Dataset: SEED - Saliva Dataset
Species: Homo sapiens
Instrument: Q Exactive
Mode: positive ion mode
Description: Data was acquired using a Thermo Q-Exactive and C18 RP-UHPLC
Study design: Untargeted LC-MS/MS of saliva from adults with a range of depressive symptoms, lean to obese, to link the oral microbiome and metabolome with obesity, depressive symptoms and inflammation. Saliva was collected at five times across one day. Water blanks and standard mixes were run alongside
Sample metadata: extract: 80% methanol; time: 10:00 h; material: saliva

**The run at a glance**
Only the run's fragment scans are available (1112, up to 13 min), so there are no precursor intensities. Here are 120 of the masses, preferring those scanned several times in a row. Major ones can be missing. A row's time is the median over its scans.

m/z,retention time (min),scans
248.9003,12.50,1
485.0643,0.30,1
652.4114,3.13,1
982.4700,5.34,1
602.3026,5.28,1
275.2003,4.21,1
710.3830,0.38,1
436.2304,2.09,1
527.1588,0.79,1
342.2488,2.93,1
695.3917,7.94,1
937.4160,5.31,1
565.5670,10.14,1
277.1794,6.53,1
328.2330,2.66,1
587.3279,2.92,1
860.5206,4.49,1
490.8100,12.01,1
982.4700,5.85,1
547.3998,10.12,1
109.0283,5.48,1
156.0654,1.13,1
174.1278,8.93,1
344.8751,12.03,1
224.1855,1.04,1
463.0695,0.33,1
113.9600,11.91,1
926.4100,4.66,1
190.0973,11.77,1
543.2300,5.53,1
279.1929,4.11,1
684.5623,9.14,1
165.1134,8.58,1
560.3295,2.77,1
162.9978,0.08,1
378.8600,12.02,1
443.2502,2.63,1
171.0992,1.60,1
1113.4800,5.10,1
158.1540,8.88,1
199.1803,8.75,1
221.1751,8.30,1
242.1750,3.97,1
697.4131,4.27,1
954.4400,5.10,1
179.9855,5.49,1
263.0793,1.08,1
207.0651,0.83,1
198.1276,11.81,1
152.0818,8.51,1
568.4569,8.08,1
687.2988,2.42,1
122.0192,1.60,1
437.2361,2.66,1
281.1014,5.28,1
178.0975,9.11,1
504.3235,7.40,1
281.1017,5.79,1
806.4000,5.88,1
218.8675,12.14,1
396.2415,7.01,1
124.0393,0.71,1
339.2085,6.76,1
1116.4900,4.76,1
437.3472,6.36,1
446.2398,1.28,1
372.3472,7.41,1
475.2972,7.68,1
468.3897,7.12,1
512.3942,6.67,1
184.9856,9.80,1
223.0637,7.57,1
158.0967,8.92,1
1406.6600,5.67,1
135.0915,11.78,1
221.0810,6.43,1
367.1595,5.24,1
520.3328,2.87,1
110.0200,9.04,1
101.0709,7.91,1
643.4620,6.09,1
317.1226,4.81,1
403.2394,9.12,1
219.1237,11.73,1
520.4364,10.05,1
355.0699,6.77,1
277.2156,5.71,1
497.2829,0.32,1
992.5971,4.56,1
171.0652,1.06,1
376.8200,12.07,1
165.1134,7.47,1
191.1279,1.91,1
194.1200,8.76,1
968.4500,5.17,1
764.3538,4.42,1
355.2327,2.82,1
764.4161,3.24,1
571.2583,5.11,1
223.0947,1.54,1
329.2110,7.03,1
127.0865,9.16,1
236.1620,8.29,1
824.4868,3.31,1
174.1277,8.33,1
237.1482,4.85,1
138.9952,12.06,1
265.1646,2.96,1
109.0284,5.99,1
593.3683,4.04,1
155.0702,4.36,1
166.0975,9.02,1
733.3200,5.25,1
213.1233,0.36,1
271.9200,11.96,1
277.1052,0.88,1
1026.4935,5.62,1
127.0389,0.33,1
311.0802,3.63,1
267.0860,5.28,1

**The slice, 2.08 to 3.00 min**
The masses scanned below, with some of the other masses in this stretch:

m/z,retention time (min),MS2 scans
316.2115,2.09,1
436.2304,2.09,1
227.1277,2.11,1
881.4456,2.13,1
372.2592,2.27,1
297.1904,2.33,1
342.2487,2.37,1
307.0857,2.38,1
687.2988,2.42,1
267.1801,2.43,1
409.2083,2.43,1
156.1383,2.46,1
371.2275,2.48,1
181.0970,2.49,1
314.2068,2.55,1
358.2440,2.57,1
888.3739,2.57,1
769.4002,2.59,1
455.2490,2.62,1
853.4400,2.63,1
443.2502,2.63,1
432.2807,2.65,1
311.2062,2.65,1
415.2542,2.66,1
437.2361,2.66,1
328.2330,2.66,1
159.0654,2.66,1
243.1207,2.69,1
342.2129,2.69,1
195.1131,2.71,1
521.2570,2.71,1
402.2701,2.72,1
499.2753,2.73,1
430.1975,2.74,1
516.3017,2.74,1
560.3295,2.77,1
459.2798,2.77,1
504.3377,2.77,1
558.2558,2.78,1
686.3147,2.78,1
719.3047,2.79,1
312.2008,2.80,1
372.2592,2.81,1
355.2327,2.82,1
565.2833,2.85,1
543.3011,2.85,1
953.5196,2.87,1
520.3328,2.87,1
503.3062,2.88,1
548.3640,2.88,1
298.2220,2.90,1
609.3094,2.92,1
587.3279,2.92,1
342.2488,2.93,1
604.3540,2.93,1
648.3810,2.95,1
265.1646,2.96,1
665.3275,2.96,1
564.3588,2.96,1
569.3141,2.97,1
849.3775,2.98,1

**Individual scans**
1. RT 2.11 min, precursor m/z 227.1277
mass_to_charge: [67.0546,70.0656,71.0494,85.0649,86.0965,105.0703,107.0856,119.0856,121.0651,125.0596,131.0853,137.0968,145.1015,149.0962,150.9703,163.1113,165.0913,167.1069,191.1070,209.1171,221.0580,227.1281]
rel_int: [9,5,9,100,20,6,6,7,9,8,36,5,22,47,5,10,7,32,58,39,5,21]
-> Mass differences fit H2O to 209.1171, 2 H2O to 191.1070, C2H4O2 to 167.1069, CH2O2 + H2O to 163.1113. Small ions: 165.0913 C10H13O2+, 149.0962 C10H13O+, 125.0596 C7H9O2+, 121.0651 C8H9O+, 119.0856 C9H11+, 107.0856 C8H11+, 105.0703 C8H9+, 86.0965 C5H12N+, 85.0649 C5H9O+, 71.0494 C4H7O+, 70.0656 C4H8N+, 67.0546 C5H7+. Commonly read as 86.0965 (leucine or isoleucine immonium), though other structures fit.

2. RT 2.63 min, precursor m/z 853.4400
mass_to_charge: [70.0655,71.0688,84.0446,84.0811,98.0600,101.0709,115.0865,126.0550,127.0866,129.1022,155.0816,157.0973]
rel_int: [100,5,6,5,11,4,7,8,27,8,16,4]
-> Small ions: 155.0816 C7H11N2O2+, 129.1022 C6H13N2O+, 127.0866 C6H11N2O+, 126.0550 C6H8NO2+, 115.0865 C5H11N2O+, 98.0600 C5H8NO+, 84.0811 C5H10N+, 84.0446 C4H6NO+, 70.0655 C4H8N+. Commonly read as 70.0655 (proline immonium), though other structures fit.

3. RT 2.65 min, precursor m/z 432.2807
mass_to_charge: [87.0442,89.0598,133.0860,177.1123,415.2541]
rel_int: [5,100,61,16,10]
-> Likely Nonaethylene glycol, OCCOCCOCCOCCOCCOCCOCCOCCOCCO (C18H38O10, [M+NH4]+). (p = 0.88). Class: Organooxygen compounds.
Candidates for C18H38O10 [M+NH4]+, with the chance of each: Nonaethylene glycol, OCCOCCOCCOCCOCCOCCOCCOCCOCCO 88% | other 12%
Peak formulas, by exact mass: 415.2541: C18H39O10+ (NH3 lost) | 177.1123: C8H17O4+ (piece *CCOCCOCCOCCO) | 133.0860: C6H13O3+ (piece *CCOCCOCCO) | 89.0598: C4H9O2+ (piece *CCOCCO) | 87.0442: C4H7O2+

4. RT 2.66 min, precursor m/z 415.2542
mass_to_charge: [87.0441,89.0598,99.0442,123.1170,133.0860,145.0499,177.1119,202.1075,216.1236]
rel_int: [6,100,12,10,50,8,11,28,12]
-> Appears at about the same time as scan 3, and the two masses fit one molecule, C18H38O10, as [M+NH4]+ there and [M+H]+ here. Likely Nonaethylene glycol, OCCOCCOCCOCCOCCOCCOCCOCCOCCO (C18H38O10, [M+H]+). (p = 0.72).
Candidates for C18H38O10 [M+H]+, with the chance of each: Nonaethylene glycol, OCCOCCOCCOCCOCCOCCOCCOCCOCCO 72% | other 28%
Peak formulas, by exact mass: 177.1119: C8H17O4+ (piece *CCOCCOCCOCCO) | 145.0499: C6H9O4+ | 133.0860: C6H13O3+ (piece *CCOCCOCCO) | 123.1170: C9H15+ | 99.0442: C5H7O2+ | 89.0598: C4H9O2+ (piece *CCOCCO) | 87.0441: C4H7O2+

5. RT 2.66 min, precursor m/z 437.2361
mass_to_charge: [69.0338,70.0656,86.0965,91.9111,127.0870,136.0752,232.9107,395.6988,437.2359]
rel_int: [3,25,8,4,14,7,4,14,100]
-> Elutes with scan 3, and together they fit one molecule, C18H38O10, as [M+NH4]+ there and [M+Na]+ here. Going by this scan only: Small ions: 127.0870 C6H11N2O+, 86.0965 C5H12N+, 70.0656 C4H8N+, 69.0338 C4H5O+. Commonly read as 86.0965 (leucine or isoleucine immonium), 70.0656 (proline immonium), though other structures fit.

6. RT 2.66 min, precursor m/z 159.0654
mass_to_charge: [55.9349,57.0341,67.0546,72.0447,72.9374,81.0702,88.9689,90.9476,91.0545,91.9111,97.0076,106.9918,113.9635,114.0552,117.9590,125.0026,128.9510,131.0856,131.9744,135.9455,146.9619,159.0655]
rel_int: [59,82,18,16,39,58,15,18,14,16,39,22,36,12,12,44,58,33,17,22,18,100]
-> Tentative composition C7H11O4+. This scan alone may not settle the call.

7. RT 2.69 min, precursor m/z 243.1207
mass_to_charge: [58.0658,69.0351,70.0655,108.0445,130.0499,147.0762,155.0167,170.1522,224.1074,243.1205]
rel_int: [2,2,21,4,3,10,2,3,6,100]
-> Small ions: 108.0445 C6H6NO+, 70.0655 C4H8N+, 58.0658 C3H8N+. Commonly read as 70.0655 (proline immonium), though other structures fit.

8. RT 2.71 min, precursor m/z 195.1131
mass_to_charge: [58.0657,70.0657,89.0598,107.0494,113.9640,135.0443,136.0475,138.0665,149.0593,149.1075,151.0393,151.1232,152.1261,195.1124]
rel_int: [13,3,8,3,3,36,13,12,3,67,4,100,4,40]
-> C10H15N2O2+; most likely C10H14N2O2 as [M+H]+. No structure assigned. (p = 0.88).
Peak formulas, by exact mass: 195.1124: C10H15N2O2+ precursor | 151.1232: C9H15N2+ (CO2 lost) | 149.1075: C9H13N2+ (CH2O2 lost) | 135.0443: C8H7O2+ (C2H8N2 lost) | 58.0657: C3H8N+

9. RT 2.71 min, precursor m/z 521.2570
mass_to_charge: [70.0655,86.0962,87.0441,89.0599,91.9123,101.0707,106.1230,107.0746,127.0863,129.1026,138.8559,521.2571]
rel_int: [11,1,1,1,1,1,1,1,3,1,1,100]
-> Tentative composition C23H38N4NaO8+. Another ion of the same compound would help confirm this. (p = 0.67).
Peak formulas, by exact mass: 521.2571: C23H38N4NaO8+ precursor | 129.1026: C6H13N2O+ | 127.0863: C6H11N2O+ | 101.0707: C4H9N2O+ | 89.0599: C4H9O2+ | 87.0441: C4H7O2+ | 86.0962: C5H12N+ | 70.0655: C4H8N+

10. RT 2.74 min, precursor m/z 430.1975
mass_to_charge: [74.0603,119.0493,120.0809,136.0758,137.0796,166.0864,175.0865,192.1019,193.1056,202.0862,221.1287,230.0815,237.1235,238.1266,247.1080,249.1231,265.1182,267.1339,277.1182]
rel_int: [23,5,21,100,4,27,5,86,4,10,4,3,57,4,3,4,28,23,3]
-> Likely Tyr-Thr-Phe, CC(O)C(NC(=O)C(N)Cc1ccc(O)cc1)C(=O)NC(Cc1ccccc1)C(=O)O or a close isomer (C22H27N3O6, [M+H]+). (p = 0.76).
Peak formulas, by exact mass: 267.1339: C13H19N2O4+ | 265.1182: C13H17N2O4+ | 237.1235: C12H17N2O3+ | 202.0862: C12H12NO2+ | 192.1019: C11H14NO2+ | 175.0865: C10H11N2O+ | 166.0864: C9H12NO2+ | 136.0758: C8H10NO+ | 120.0809: C8H10N+ | 119.0493: C8H7O+ | 74.0603: C3H8NO+

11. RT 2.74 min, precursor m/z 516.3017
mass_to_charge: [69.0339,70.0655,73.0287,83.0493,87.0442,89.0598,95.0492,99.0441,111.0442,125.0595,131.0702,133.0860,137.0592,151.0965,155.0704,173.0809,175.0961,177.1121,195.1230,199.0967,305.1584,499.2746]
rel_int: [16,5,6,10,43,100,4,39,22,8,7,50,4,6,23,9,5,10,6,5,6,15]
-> Tentative composition C22H46NO12+. (p = 0.69).
Candidates for C22H42O12 [M+NH4]+, with the chance of each: OCCOCCOCCOCCOC1COC2C(OCCOCCOCCOCCO)COC12 28% | O=C(CCCCC(=O)OCCOCCOCCOCCO)OCCOCCOCCOCCO 6% | OCCOCCOCCOCCOCCOC1COC2C(OCCOCCOCCO)COC12 (in silico) 3% | other 63%
Peak formulas, by exact mass: 499.2746: C22H43O12+ (NH3 lost) | 199.0967: C10H15O4+ | 195.1230: C8H19O5+ | 177.1121: C8H17O4+ | 175.0961: C8H15O4+ | 173.0809: C8H13O4+ | 155.0704: C8H11O3+ | 151.0965: C6H15O4+ | 137.0592: C8H9O2+ | 133.0860: C6H13O3+ | 131.0702: C6H11O3+ | 125.0595: C7H9O2+ | 111.0442: C6H7O2+ | 99.0441: C5H7O2+ | 95.0492: C6H7O+ | 89.0598: C4H9O2+ | 87.0442: C4H7O2+ | 83.0493: C5H7O+ | 73.0287: C3H5O2+ | 69.0339: C4H5O+

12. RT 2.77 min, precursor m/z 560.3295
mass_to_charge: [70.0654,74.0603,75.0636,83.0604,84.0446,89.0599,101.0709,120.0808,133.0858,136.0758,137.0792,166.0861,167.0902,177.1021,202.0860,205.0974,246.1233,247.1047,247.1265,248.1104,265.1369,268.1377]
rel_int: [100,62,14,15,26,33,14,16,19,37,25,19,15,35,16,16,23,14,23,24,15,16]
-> Tentative composition C25H46N5O9+. The call may need more than this one scan. (p = 0.56).
Peak formulas, by exact mass: 246.1233: C13H16N3O2+ | 205.0974: C11H13N2O2+ | 202.0860: C12H12NO2+ | 177.1021: C10H13N2O+ | 166.0861: C9H12NO2+ | 136.0758: C8H10NO+ | 133.0858: C6H13O3+ | 120.0808: C8H10N+ | 101.0709: C4H9N2O+ | 89.0599: C4H9O2+ | 84.0446: C4H6NO+ | 83.0604: C4H7N2+ | 74.0603: C3H8NO+ | 70.0654: C4H8N+

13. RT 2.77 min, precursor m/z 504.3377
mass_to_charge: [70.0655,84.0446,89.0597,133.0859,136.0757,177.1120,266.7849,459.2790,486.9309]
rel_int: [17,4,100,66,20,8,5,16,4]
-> Tentatively CCOCCOCCOCCOCCOCCOCCOCCOCCOCCOCCO (C22H46O11, [M+NH4]+). (p = 0.61). Class: Organooxygen compounds.
Candidates for C22H46O11 [M+NH4]+, with the chance of each: CCOCCOCCOCCOCCOCCOCCOCCOCCOCCOCCO 61% | OCCOCCOCCOCCOCCCCOCCOCCOCCOCCOCCO 3% | other 36%
Peak formulas, by exact mass: 459.2790: C20H43O11+ (C2H7N lost) | 177.1120: C8H17O4+ | 133.0859: C6H13O3+ | 89.0597: C4H9O2+

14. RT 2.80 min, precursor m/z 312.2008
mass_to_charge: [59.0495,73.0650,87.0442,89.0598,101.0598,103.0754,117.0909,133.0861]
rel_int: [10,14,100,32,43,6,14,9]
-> Tentative composition C13H30NO7+. (p = 0.66).
Candidates for C13H26O7 [M+NH4]+, with the chance of each: COCCOCCOCCOCCOCCC(=O)OC 7% | COCCOCCOCCOCCOCCOC(C)=O 7% | other 86%
Peak formulas, by exact mass: 133.0861: C6H13O3+ | 117.0909: C6H13O2+ | 103.0754: C5H11O2+ | 101.0598: C5H9O2+ | 89.0598: C4H9O2+ | 87.0442: C4H7O2+ | 73.0650: C4H9O+ | 59.0495: C3H7O+

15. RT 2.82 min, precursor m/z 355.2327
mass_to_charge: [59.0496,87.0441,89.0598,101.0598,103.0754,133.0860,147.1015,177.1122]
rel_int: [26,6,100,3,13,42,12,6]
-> C16H35O8+; most likely C16H34O8 as [M+H]+. No structure assigned. (p = 0.99). Class: Organooxygen compounds.
Candidates for C16H34O8 [M+H]+, with the chance of each: COCCOCCOCCOCCOCCOCCOCCOC 23% | COCCOCCOCCOCCOCCOCCOCCCO 5% | other 72%
Peak formulas, by exact mass: 177.1122: C8H17O4+ | 147.1015: C7H15O3+ | 133.0860: C6H13O3+ | 103.0754: C5H11O2+ | 89.0598: C4H9O2+ | 87.0441: C4H7O2+ | 59.0496: C3H7O+

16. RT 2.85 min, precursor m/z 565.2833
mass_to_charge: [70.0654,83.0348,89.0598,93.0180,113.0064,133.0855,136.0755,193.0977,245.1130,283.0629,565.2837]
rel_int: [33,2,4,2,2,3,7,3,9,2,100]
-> Small ions: 136.0755 C8H10NO+, 89.0598 C4H9O2+, 70.0654 C4H8N+. Commonly read as 136.0755 (tyrosine immonium), 70.0654 (proline immonium), though other structures fit.

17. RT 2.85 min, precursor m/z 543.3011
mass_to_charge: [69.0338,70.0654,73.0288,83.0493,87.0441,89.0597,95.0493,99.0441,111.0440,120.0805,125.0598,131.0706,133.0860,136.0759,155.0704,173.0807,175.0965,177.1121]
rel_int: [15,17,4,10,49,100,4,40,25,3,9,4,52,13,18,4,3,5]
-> Small ions: 155.0704 C8H11O3+, 136.0759 C8H10NO+, 133.0860 C6H13O3+, 125.0598 C7H9O2+, 111.0440 C6H7O2+, 99.0441 C5H7O2+, 89.0597 C4H9O2+, 87.0441 C4H7O2+, 83.0493 C5H7O+, 70.0654 C4H8N+, 69.0338 C4H5O+. Commonly read as 133.0860 (polyethylene glycol unit), 89.0597 (polyethylene glycol unit), 70.0654 (proline immonium), though other structures fit.

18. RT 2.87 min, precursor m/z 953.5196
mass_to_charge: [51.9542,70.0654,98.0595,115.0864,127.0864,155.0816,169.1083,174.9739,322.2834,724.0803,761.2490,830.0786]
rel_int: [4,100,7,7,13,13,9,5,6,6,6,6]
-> Tentative composition C45H69N12O11+. (p = 0.71).
Peak formulas, by exact mass: 169.1083: C7H13N4O+ | 155.0816: C7H11N2O2+ | 127.0864: C6H11N2O+ | 115.0864: C5H11N2O+ | 98.0595: C5H8NO+ | 70.0654: C4H8N+

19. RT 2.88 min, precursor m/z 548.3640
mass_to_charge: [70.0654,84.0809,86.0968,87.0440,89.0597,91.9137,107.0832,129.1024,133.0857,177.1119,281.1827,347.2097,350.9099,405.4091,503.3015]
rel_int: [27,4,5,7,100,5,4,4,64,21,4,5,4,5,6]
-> Tentative composition C24H54NO12+. (p = 0.66).
Peak formulas, by exact mass: 177.1119: C8H17O4+ | 133.0857: C6H13O3+ | 89.0597: C4H9O2+ | 87.0440: C4H7O2+ | 86.0968: C5H12N+ | 70.0654: C4H8N+

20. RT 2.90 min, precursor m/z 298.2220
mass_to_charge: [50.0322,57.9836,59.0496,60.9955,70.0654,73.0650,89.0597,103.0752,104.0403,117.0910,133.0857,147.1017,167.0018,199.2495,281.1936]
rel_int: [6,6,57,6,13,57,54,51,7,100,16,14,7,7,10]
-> Tentative composition C13H32NO6+. Another ion of the same compound would help confirm this. (p = 0.76).
Peak formulas, by exact mass: 147.1017: C7H15O3+ | 133.0857: C6H13O3+ | 117.0910: C6H13O2+ | 103.0752: C5H11O2+ | 89.0597: C4H9O2+ | 73.0650: C4H9O+ | 59.0496: C3H7O+

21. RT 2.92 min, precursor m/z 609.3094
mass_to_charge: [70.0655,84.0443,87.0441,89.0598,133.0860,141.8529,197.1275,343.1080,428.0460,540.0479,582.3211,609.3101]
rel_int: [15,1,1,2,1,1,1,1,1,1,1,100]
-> Small ions: 133.0860 C6H13O3+, 89.0598 C4H9O2+, 87.0441 C4H7O2+, 84.0443 C4H6NO+, 70.0655 C4H8N+. Commonly read as 89.0598 (polyethylene glycol unit), 70.0655 (proline immonium), though other structures fit.

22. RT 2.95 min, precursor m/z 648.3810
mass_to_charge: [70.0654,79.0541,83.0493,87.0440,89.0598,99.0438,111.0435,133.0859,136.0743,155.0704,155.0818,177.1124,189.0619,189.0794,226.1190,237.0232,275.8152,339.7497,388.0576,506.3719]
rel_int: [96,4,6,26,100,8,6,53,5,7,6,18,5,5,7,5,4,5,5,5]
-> Tentative composition C28H58NO15+. (p = 0.88).
Peak formulas, by exact mass: 237.0232: C7H9O9+ | 177.1124: C8H17O4+ | 155.0704: C8H11O3+ | 133.0859: C6H13O3+ | 111.0435: C6H7O2+ | 99.0438: C5H7O2+ | 89.0598: C4H9O2+ | 87.0440: C4H7O2+ | 83.0493: C5H7O+

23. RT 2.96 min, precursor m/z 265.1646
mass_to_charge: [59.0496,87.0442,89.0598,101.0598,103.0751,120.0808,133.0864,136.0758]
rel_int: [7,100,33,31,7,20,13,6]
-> Ranked ion formulas (unconfirmed): C12H25O6+ 0.81. If right, neutral C12H24O6, [M+H]+. Assuming C12H25O6+: fragment formulas: 133.0864 C6H13O3+, 103.0751 C5H11O2+, 101.0598 C5H9O2+, 89.0598 C4H9O2+, 87.0442 C4H7O2+, 59.0496 C3H7O+.

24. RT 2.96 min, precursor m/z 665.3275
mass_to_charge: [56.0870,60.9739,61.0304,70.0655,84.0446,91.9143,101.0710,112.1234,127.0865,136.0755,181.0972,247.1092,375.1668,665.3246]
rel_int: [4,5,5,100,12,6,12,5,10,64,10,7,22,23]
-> C32H46N6NaO8+; most likely C32H46N6O8 as [M+Na]+. No structure assigned. (p = 0.90). Class: Polypeptides. This scan alone may not settle the call.
Candidates for C32H46N6O8 [M+Na]+, with the chance of each: CCC(C)C(NC(=O)C1CCCN1C(=O)CNC(=O)C1CCCN1C(=O)C1CCCN1C(=O)C(N)Cc1ccc(O)cc1)C(=O)O (in silico) 7% | CC(C)CC(NC(=O)C1CCCN1C(=O)CNC(=O)C1CCCN1C(=O)C1CCCN1C(=O)C(N)Cc1ccc(O)cc1)C(=O)O (in silico) 4% | other 89%
Peak formulas, by exact mass: 665.3246: C32H46N6NaO8+ precursor | 247.1092: C16H16NaO+ | 181.0972: C9H13N2O2+ | 136.0755: C8H10NO+ | 127.0865: C6H11N2O+ | 101.0710: C4H9N2O+ | 84.0446: C4H6NO+ | 70.0655: C4H8N+

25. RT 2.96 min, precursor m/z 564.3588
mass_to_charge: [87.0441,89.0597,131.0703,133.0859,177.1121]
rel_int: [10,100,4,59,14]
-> Putatively dodecaethylene glycol (C24H50O13, [M+NH4]+): OCCOCCOCCOCCOCCOCCOCCOCCOCCOCCOCCOCCO No standard was run, so an isomer is possible.
Peak formulas, by exact mass: 177.1121: C8H17O4+ (piece *CCOCCOCCOCCO) | 133.0859: C6H13O3+ (piece *CCOCCOCCO) | 131.0703: C6H11O3+ | 89.0597: C4H9O2+ (piece *CCOCCO) | 87.0441: C4H7O2+

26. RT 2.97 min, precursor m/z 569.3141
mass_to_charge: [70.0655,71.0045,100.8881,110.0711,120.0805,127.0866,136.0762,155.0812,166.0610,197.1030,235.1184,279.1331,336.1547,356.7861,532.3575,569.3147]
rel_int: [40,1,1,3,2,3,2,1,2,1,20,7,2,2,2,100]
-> Comes out with scan 25, and the two masses fit one molecule, C24H50O13, as [M+NH4]+ there and [M+Na]+ here. Going by this scan only: Small ions: 136.0762 C8H10NO+, 127.0866 C6H11N2O+, 110.0711 C5H8N3+, 70.0655 C4H8N+. Commonly read as 70.0655 (proline immonium), though other structures fit.

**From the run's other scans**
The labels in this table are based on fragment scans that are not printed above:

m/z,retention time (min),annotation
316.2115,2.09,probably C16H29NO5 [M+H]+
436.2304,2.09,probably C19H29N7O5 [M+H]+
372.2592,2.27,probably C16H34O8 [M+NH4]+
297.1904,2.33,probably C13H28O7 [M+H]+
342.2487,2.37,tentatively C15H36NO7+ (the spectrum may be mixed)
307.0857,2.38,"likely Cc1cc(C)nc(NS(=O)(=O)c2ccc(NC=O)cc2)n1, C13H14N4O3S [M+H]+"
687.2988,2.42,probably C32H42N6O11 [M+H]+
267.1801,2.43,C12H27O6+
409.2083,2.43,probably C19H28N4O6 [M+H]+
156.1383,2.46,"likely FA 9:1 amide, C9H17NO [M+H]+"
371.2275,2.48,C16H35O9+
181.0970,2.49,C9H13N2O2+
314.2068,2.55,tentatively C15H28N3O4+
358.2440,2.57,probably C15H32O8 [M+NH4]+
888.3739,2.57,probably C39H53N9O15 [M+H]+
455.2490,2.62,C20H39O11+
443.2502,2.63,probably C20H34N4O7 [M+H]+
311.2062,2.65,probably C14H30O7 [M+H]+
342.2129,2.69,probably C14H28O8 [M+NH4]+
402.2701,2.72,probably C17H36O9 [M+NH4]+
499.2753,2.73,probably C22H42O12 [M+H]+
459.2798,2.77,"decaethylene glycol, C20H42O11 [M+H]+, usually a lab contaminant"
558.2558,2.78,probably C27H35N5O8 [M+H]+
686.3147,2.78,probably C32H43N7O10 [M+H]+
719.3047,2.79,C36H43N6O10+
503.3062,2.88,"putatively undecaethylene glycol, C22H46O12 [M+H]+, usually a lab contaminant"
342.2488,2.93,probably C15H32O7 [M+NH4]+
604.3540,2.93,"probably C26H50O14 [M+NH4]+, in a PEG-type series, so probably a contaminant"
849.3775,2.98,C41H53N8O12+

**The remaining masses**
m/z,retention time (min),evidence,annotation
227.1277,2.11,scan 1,unassigned
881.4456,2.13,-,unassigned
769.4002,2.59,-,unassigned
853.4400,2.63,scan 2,unassigned
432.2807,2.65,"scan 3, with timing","probably [M+NH4]+ of the molecule that gives 415.2542 (likely Nonaethylene glycol), usually a lab contaminant"
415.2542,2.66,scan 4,"likely Nonaethylene glycol, C18H38O10 [M+H]+, usually a lab contaminant"
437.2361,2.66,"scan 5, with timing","probably [M+Na]+ of the molecule that gives 415.2542 (likely Nonaethylene glycol), usually a lab contaminant"
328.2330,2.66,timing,probably [M+NH4]+ of the molecule that gives 311.2062 (C14H30O7)
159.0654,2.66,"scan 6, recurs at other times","tentatively C7H11O4+ (perhaps background, or a peak's tail)"
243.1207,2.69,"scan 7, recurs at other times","unassigned (perhaps background, or a peak's tail)"
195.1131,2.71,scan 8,probably C10H14N2O2 [M+H]+
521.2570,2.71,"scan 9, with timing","tentatively C23H38N4NaO8+, though it may just be [M+Na]+ of the molecule that gives 499.2753 (C22H42O12)"
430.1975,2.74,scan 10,"likely Tyr-Thr-Phe or an isomer, C22H27N3O6 [M+H]+"
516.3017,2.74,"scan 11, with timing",probably [M+NH4]+ of the molecule that gives 499.2753 (C22H42O12)
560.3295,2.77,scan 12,tentatively C25H46N5O9+
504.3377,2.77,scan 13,"tentatively CCOCCOCCOCCOCCOCCOCCOCCOCCOCCOCCO, C22H46O11 [M+NH4]+, usually a lab contaminant"
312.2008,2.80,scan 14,tentatively C13H30NO7+
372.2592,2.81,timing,probably [M+NH4]+ of the molecule that gives 355.2327 (C16H34O8)
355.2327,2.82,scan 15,probably C16H34O8 [M+H]+
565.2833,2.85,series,"probably an ethoxylated polymer, in a series with steps of C2H4O"
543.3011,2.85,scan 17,unassigned
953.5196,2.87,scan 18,tentatively C45H69N12O11+
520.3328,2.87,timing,"probably [M+NH4]+ of the molecule that gives 503.3062 (putatively undecaethylene glycol), usually a lab contaminant"
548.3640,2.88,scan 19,tentatively C24H54NO12+
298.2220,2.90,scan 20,tentatively C13H32NO6+
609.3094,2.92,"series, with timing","probably [M+Na]+ of the molecule that gives 604.3540 (C26H50O14), in a PEG-type series, so probably a contaminant"
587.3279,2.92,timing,"probably [M+H]+ of the molecule that gives 604.3540 (C26H50O14), in a PEG-type series, so probably a contaminant"
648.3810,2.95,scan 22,"tentatively C28H58NO15+, in a PEG-type series, so probably a contaminant"
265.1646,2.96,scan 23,unassigned
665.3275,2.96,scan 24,probably C32H46N6O8 [M+Na]+
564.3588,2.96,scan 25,"putatively dodecaethylene glycol, C24H50O13 [M+NH4]+, usually a lab contaminant"
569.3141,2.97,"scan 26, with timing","probably [M+Na]+ of the molecule that gives 564.3588 (putatively dodecaethylene glycol), usually a lab contaminant"

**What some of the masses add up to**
- At 2.65 min, 2 masses probably come from one molecule, C14H30O7: 311.2062 [M+H]+ and 328.2330 [M+NH4]+.
- At 2.66 min, 3 masses probably come from one molecule, likely Nonaethylene glycol (C18H38O10), usually a lab contaminant: 415.2542 [M+H]+, 437.2361 [M+Na]+ and 432.2807 [M+NH4]+.
- At 2.73 min, 2 masses probably come from one molecule, C22H42O12: 499.2753 [M+H]+ and 516.3017 [M+NH4]+.
- At 2.82 min, 2 masses probably come from one molecule, C16H34O8: 355.2327 [M+H]+ and 372.2592 [M+NH4]+.
- At 2.88 min, 2 masses probably come from one molecule, putatively undecaethylene glycol (C22H46O12), usually a lab contaminant: 503.3062 [M+H]+ and 520.3328 [M+NH4]+.
- At 2.93 min, 3 masses probably come from one molecule, C26H50O14, in a PEG-type series, so probably a contaminant: 604.3540 [M+NH4]+, 587.3279 [M+H]+ and 609.3094 [M+Na]+.
- At 2.96 min, 2 masses probably come from one molecule, putatively dodecaethylene glycol (C24H50O13), usually a lab contaminant: 564.3588 [M+NH4]+ and 569.3141 [M+Na]+.